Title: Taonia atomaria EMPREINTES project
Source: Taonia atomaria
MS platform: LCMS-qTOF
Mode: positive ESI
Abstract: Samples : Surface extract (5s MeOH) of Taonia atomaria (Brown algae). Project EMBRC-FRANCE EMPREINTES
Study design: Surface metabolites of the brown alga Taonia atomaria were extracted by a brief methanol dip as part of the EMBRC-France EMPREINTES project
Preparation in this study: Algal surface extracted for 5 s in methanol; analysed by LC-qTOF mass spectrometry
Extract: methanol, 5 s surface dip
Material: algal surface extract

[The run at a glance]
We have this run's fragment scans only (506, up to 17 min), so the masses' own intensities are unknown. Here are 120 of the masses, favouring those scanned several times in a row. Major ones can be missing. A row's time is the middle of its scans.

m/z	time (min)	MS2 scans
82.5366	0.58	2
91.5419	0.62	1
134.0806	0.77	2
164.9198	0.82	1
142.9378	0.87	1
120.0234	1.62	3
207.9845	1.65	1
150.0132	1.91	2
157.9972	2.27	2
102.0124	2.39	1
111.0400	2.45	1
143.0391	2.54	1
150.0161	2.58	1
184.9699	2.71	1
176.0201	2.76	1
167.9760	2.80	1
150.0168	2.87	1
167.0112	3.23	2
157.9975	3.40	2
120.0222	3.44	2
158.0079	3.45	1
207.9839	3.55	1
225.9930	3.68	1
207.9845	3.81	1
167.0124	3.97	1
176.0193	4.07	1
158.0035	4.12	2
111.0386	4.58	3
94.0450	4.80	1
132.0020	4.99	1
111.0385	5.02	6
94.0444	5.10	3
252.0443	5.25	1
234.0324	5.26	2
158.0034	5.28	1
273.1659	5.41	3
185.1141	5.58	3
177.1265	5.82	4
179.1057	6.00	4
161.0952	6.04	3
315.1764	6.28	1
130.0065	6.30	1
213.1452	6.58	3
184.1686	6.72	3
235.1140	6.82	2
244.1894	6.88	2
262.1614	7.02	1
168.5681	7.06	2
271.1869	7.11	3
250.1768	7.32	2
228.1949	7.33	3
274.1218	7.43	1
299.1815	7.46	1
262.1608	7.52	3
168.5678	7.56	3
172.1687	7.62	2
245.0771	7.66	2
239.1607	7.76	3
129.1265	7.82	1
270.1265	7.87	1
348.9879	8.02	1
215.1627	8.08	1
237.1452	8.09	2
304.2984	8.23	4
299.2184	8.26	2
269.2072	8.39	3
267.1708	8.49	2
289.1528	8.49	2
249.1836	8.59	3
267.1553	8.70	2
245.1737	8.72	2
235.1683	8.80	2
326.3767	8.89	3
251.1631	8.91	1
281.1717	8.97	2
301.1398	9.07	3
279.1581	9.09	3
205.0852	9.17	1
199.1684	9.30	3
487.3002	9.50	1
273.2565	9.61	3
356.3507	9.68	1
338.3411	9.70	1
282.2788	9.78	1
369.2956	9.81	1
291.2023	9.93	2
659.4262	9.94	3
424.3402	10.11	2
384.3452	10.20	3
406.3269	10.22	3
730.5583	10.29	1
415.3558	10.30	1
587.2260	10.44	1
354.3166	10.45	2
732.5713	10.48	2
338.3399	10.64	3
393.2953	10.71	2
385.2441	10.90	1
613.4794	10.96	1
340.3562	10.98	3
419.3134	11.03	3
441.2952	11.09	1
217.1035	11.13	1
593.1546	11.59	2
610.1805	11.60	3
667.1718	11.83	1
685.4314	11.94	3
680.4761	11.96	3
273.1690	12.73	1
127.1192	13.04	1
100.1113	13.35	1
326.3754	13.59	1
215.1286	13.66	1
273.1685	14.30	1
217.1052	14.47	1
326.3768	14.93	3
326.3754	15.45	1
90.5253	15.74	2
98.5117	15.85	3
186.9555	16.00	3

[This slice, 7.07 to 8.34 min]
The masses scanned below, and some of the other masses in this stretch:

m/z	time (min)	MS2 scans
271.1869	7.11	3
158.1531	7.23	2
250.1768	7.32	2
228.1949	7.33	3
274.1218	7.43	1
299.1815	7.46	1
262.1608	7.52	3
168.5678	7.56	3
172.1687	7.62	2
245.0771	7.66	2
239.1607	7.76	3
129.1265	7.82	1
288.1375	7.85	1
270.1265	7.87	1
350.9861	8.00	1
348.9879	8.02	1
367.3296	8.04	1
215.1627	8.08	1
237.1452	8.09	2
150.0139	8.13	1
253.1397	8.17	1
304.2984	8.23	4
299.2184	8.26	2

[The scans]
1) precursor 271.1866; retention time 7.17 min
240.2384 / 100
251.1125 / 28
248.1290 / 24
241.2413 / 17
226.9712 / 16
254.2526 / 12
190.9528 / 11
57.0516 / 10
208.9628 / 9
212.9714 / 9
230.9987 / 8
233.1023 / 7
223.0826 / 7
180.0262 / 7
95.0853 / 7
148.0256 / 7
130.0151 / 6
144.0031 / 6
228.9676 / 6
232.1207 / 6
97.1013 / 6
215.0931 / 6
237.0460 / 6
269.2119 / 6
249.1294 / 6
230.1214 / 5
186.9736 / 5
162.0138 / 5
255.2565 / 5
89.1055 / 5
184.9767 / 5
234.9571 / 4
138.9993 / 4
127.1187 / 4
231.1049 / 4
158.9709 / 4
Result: Formula: undetermined. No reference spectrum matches.

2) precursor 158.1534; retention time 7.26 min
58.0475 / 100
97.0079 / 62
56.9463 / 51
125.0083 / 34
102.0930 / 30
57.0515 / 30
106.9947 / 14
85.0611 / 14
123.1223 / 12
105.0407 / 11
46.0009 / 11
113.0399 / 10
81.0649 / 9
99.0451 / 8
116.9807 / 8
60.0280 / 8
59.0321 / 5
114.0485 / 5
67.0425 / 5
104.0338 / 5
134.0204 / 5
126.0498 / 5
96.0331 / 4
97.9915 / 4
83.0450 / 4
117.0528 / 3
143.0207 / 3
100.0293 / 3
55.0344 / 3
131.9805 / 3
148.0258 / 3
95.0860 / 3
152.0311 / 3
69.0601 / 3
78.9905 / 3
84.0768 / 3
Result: Formula: undetermined. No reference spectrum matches.

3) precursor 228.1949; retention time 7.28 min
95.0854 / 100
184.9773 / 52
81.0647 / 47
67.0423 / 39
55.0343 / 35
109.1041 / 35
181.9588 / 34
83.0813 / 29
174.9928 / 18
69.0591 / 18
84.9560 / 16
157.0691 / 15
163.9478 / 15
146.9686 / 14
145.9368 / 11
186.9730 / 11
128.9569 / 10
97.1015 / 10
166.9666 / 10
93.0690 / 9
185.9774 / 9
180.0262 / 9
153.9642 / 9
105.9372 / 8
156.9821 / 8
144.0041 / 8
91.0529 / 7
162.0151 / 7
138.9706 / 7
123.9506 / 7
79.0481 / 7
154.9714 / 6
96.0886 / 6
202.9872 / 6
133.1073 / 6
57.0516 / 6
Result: Ion formula probably C13H26NO2+. Much of the strong signal is not assigned to this ion.

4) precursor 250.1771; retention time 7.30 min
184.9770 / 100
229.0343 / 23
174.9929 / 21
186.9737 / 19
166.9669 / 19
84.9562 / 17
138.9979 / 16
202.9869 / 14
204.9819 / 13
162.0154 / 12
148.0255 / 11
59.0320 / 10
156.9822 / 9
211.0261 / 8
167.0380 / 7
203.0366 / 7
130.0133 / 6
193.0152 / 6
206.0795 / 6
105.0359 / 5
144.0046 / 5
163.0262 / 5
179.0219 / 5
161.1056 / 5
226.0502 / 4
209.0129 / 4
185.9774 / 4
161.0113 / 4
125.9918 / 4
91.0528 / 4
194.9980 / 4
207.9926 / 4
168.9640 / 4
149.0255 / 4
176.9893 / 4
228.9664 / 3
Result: Ion formula C13H25NNaO2+; adduct and structure open. Another ion of the same compound would help confirm this. Much of the strong signal is not assigned to this ion.

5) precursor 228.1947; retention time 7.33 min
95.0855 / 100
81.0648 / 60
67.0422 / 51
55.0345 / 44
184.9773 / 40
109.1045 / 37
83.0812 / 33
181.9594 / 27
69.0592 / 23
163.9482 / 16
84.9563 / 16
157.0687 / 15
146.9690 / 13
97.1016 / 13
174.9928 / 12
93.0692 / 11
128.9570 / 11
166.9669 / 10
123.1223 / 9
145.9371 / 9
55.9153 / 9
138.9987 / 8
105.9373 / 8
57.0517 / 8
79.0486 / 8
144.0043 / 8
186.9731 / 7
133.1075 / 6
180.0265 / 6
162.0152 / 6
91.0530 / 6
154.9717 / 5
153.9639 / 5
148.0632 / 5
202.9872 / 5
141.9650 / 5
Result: Ion formula C13H26NO2+; adduct and structure open. Much of the strong signal is not assigned to this ion.

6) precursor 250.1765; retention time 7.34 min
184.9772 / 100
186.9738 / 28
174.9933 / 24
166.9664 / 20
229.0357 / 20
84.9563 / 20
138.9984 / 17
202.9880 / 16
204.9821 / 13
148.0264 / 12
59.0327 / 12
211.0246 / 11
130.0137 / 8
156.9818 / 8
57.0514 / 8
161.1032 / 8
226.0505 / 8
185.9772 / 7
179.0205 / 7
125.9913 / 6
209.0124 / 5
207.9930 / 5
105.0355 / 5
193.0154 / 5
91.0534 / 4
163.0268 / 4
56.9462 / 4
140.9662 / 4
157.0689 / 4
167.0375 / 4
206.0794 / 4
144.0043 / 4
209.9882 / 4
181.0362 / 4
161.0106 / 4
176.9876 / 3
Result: Ion formula C13H25NNaO2+; adduct and structure open. Another ion of the same compound would help confirm this. Much of the strong signal is not assigned to this ion.

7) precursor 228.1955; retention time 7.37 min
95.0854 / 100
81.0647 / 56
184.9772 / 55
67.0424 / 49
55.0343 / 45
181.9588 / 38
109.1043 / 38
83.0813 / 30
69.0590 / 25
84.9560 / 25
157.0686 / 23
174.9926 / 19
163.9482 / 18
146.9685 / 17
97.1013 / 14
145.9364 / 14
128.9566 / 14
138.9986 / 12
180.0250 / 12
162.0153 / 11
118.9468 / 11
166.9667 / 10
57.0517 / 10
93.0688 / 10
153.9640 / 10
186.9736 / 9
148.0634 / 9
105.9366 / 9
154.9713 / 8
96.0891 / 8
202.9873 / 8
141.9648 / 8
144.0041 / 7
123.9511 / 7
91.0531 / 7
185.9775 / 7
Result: Ion formula probably C13H26NO2+. Much of the strong signal is not assigned to this ion.

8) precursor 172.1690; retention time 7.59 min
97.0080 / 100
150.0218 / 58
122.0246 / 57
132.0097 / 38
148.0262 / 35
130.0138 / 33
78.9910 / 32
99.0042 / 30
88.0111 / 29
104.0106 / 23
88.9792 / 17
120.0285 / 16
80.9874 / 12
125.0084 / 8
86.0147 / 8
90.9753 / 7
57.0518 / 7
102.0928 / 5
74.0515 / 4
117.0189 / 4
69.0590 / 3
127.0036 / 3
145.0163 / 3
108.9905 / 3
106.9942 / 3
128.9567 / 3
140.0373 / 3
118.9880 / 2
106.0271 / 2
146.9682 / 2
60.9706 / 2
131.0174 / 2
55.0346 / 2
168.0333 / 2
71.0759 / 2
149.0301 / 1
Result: Ion formula probably C10H22NO+. Much of the strong signal is not assigned to this ion.

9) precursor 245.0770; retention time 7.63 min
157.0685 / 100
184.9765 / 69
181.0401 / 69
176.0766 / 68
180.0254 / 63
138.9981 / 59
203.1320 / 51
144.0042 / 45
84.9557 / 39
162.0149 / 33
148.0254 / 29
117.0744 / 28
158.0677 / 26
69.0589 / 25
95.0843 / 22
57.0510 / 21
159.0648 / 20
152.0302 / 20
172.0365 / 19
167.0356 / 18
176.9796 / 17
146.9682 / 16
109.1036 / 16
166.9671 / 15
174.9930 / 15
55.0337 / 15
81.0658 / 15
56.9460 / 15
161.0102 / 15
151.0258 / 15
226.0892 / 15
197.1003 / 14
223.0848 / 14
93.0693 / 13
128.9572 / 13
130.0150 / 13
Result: Ion formula probably C12H14NaO4+. This scan alone may not settle the call. Much of the strong signal is not assigned to this ion.

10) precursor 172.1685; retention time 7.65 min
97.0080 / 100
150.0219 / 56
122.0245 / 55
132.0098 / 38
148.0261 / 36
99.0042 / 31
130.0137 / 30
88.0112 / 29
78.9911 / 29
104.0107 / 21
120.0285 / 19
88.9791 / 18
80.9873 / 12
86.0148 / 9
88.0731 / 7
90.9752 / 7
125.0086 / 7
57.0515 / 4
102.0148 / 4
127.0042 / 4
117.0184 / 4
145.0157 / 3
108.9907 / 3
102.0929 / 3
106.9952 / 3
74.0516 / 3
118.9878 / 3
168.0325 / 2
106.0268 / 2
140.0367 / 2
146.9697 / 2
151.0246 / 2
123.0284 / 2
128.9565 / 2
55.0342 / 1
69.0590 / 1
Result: Ion formula probably C10H22NO+. Much of the strong signal is not assigned to this ion.

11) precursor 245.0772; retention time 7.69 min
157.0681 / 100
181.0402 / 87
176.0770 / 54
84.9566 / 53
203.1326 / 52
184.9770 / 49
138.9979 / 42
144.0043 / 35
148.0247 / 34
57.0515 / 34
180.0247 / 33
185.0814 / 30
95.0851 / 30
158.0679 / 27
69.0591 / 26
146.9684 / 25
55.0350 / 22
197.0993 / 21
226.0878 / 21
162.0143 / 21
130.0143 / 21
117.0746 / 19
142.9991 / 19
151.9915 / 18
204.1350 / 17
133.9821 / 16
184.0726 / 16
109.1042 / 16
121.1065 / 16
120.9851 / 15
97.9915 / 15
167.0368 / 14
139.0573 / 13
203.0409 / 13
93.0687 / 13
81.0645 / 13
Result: Ion formula probably C12H14NaO4+. This scan alone may not settle the call. Much of the strong signal is not assigned to this ion.

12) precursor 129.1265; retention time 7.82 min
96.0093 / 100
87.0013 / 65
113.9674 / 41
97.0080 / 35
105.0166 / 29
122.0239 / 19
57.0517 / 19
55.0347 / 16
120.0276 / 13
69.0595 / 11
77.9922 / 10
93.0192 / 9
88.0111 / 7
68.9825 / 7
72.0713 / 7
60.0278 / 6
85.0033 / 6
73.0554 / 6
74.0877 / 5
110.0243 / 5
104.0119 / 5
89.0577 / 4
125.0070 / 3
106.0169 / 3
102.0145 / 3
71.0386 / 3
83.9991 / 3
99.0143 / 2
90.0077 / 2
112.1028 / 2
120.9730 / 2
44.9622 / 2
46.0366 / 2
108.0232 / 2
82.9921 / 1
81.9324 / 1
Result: Ion formula probably C8H17O+. Another ion of the same compound would help confirm this. Much of the strong signal is not assigned to this ion.

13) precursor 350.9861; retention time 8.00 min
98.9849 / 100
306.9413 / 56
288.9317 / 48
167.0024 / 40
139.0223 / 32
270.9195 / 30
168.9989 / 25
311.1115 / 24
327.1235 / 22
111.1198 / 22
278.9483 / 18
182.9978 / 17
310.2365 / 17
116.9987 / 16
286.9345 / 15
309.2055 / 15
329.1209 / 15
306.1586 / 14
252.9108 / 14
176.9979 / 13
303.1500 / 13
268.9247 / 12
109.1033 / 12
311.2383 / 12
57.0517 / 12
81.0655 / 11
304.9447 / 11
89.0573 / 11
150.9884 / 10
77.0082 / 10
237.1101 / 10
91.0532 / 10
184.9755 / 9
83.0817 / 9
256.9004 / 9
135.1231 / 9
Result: Precursor loses C2H6O to 304.9447. Formula: undetermined. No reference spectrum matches.

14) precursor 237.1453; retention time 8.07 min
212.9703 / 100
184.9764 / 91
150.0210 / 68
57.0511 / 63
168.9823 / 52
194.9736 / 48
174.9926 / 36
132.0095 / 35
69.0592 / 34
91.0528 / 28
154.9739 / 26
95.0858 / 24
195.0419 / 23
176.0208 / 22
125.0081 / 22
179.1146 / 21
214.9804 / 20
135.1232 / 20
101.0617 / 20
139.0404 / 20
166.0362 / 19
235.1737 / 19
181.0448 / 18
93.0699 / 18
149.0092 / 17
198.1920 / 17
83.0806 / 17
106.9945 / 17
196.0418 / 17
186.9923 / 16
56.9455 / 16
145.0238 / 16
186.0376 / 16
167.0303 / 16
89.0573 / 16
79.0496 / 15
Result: By mass alone: 95.0858 C7H11+. Formula: undetermined. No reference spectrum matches.

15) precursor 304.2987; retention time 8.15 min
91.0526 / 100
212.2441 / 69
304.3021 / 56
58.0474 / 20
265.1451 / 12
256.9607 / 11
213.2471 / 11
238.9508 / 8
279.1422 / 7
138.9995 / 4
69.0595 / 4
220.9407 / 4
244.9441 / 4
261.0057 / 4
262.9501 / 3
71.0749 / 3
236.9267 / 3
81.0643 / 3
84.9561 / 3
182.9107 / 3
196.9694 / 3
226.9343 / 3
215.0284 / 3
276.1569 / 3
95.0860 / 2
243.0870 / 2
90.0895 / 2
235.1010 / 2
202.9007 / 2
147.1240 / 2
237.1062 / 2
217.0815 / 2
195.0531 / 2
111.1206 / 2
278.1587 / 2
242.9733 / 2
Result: Ion formula probably C21H38N+. Much of the strong signal is not assigned to this ion.

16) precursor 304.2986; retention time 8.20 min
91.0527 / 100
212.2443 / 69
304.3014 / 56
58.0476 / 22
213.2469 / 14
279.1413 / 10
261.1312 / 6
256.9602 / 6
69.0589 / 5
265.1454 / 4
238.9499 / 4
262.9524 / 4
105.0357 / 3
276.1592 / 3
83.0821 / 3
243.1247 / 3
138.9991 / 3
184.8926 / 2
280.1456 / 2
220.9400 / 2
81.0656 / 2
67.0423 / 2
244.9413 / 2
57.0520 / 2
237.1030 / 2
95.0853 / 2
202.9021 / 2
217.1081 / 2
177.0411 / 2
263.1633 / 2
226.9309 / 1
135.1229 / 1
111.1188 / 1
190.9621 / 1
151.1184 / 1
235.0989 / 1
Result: Ion formula probably C21H38N+. Much of the strong signal is not assigned to this ion.

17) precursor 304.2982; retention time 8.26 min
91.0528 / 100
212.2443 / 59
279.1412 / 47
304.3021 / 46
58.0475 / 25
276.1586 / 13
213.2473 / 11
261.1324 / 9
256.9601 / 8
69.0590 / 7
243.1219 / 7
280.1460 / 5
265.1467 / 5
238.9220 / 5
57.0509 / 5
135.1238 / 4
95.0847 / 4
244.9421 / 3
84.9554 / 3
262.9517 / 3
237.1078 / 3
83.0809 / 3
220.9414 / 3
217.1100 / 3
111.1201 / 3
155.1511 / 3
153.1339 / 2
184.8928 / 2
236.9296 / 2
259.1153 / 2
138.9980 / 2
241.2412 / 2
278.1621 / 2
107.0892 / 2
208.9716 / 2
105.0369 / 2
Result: Ion formula probably C21H38N+. Much of the strong signal is not assigned to this ion.

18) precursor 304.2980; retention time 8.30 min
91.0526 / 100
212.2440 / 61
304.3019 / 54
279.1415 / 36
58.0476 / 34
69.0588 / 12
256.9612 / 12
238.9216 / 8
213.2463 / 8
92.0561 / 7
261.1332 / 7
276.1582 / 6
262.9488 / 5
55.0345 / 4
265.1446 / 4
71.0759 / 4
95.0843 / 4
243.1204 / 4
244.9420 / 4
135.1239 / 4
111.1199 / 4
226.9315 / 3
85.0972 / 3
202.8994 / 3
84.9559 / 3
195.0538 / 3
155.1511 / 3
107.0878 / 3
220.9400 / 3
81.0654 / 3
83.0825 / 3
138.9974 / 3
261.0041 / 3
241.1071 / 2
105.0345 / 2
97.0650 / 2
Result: Ion formula probably C21H38N+. Much of the strong signal is not assigned to this ion.

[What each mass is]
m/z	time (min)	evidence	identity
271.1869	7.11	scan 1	unassigned
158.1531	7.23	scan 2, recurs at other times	unassigned (perhaps background, or a peak's tail)
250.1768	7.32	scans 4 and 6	probably C13H25NNaO2+ (the spectrum may be mixed)
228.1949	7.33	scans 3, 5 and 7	tentatively C13H26NO2+ (the spectrum may be mixed)
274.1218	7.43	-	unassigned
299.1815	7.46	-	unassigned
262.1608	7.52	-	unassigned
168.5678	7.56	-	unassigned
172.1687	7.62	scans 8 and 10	tentatively C10H22NO+ (the spectrum may be mixed)
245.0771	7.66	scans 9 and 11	tentatively C12H14NaO4+ (the spectrum may be mixed)
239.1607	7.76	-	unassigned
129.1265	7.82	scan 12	tentatively C8H17O+ (the spectrum may be mixed)
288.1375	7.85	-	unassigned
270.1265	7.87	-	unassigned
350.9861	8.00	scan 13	unassigned
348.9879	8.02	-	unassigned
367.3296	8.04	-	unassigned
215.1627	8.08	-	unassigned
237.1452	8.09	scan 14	unassigned
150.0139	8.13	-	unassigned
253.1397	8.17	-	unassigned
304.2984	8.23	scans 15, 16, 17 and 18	tentatively C21H38N+ (the spectrum may be mixed)
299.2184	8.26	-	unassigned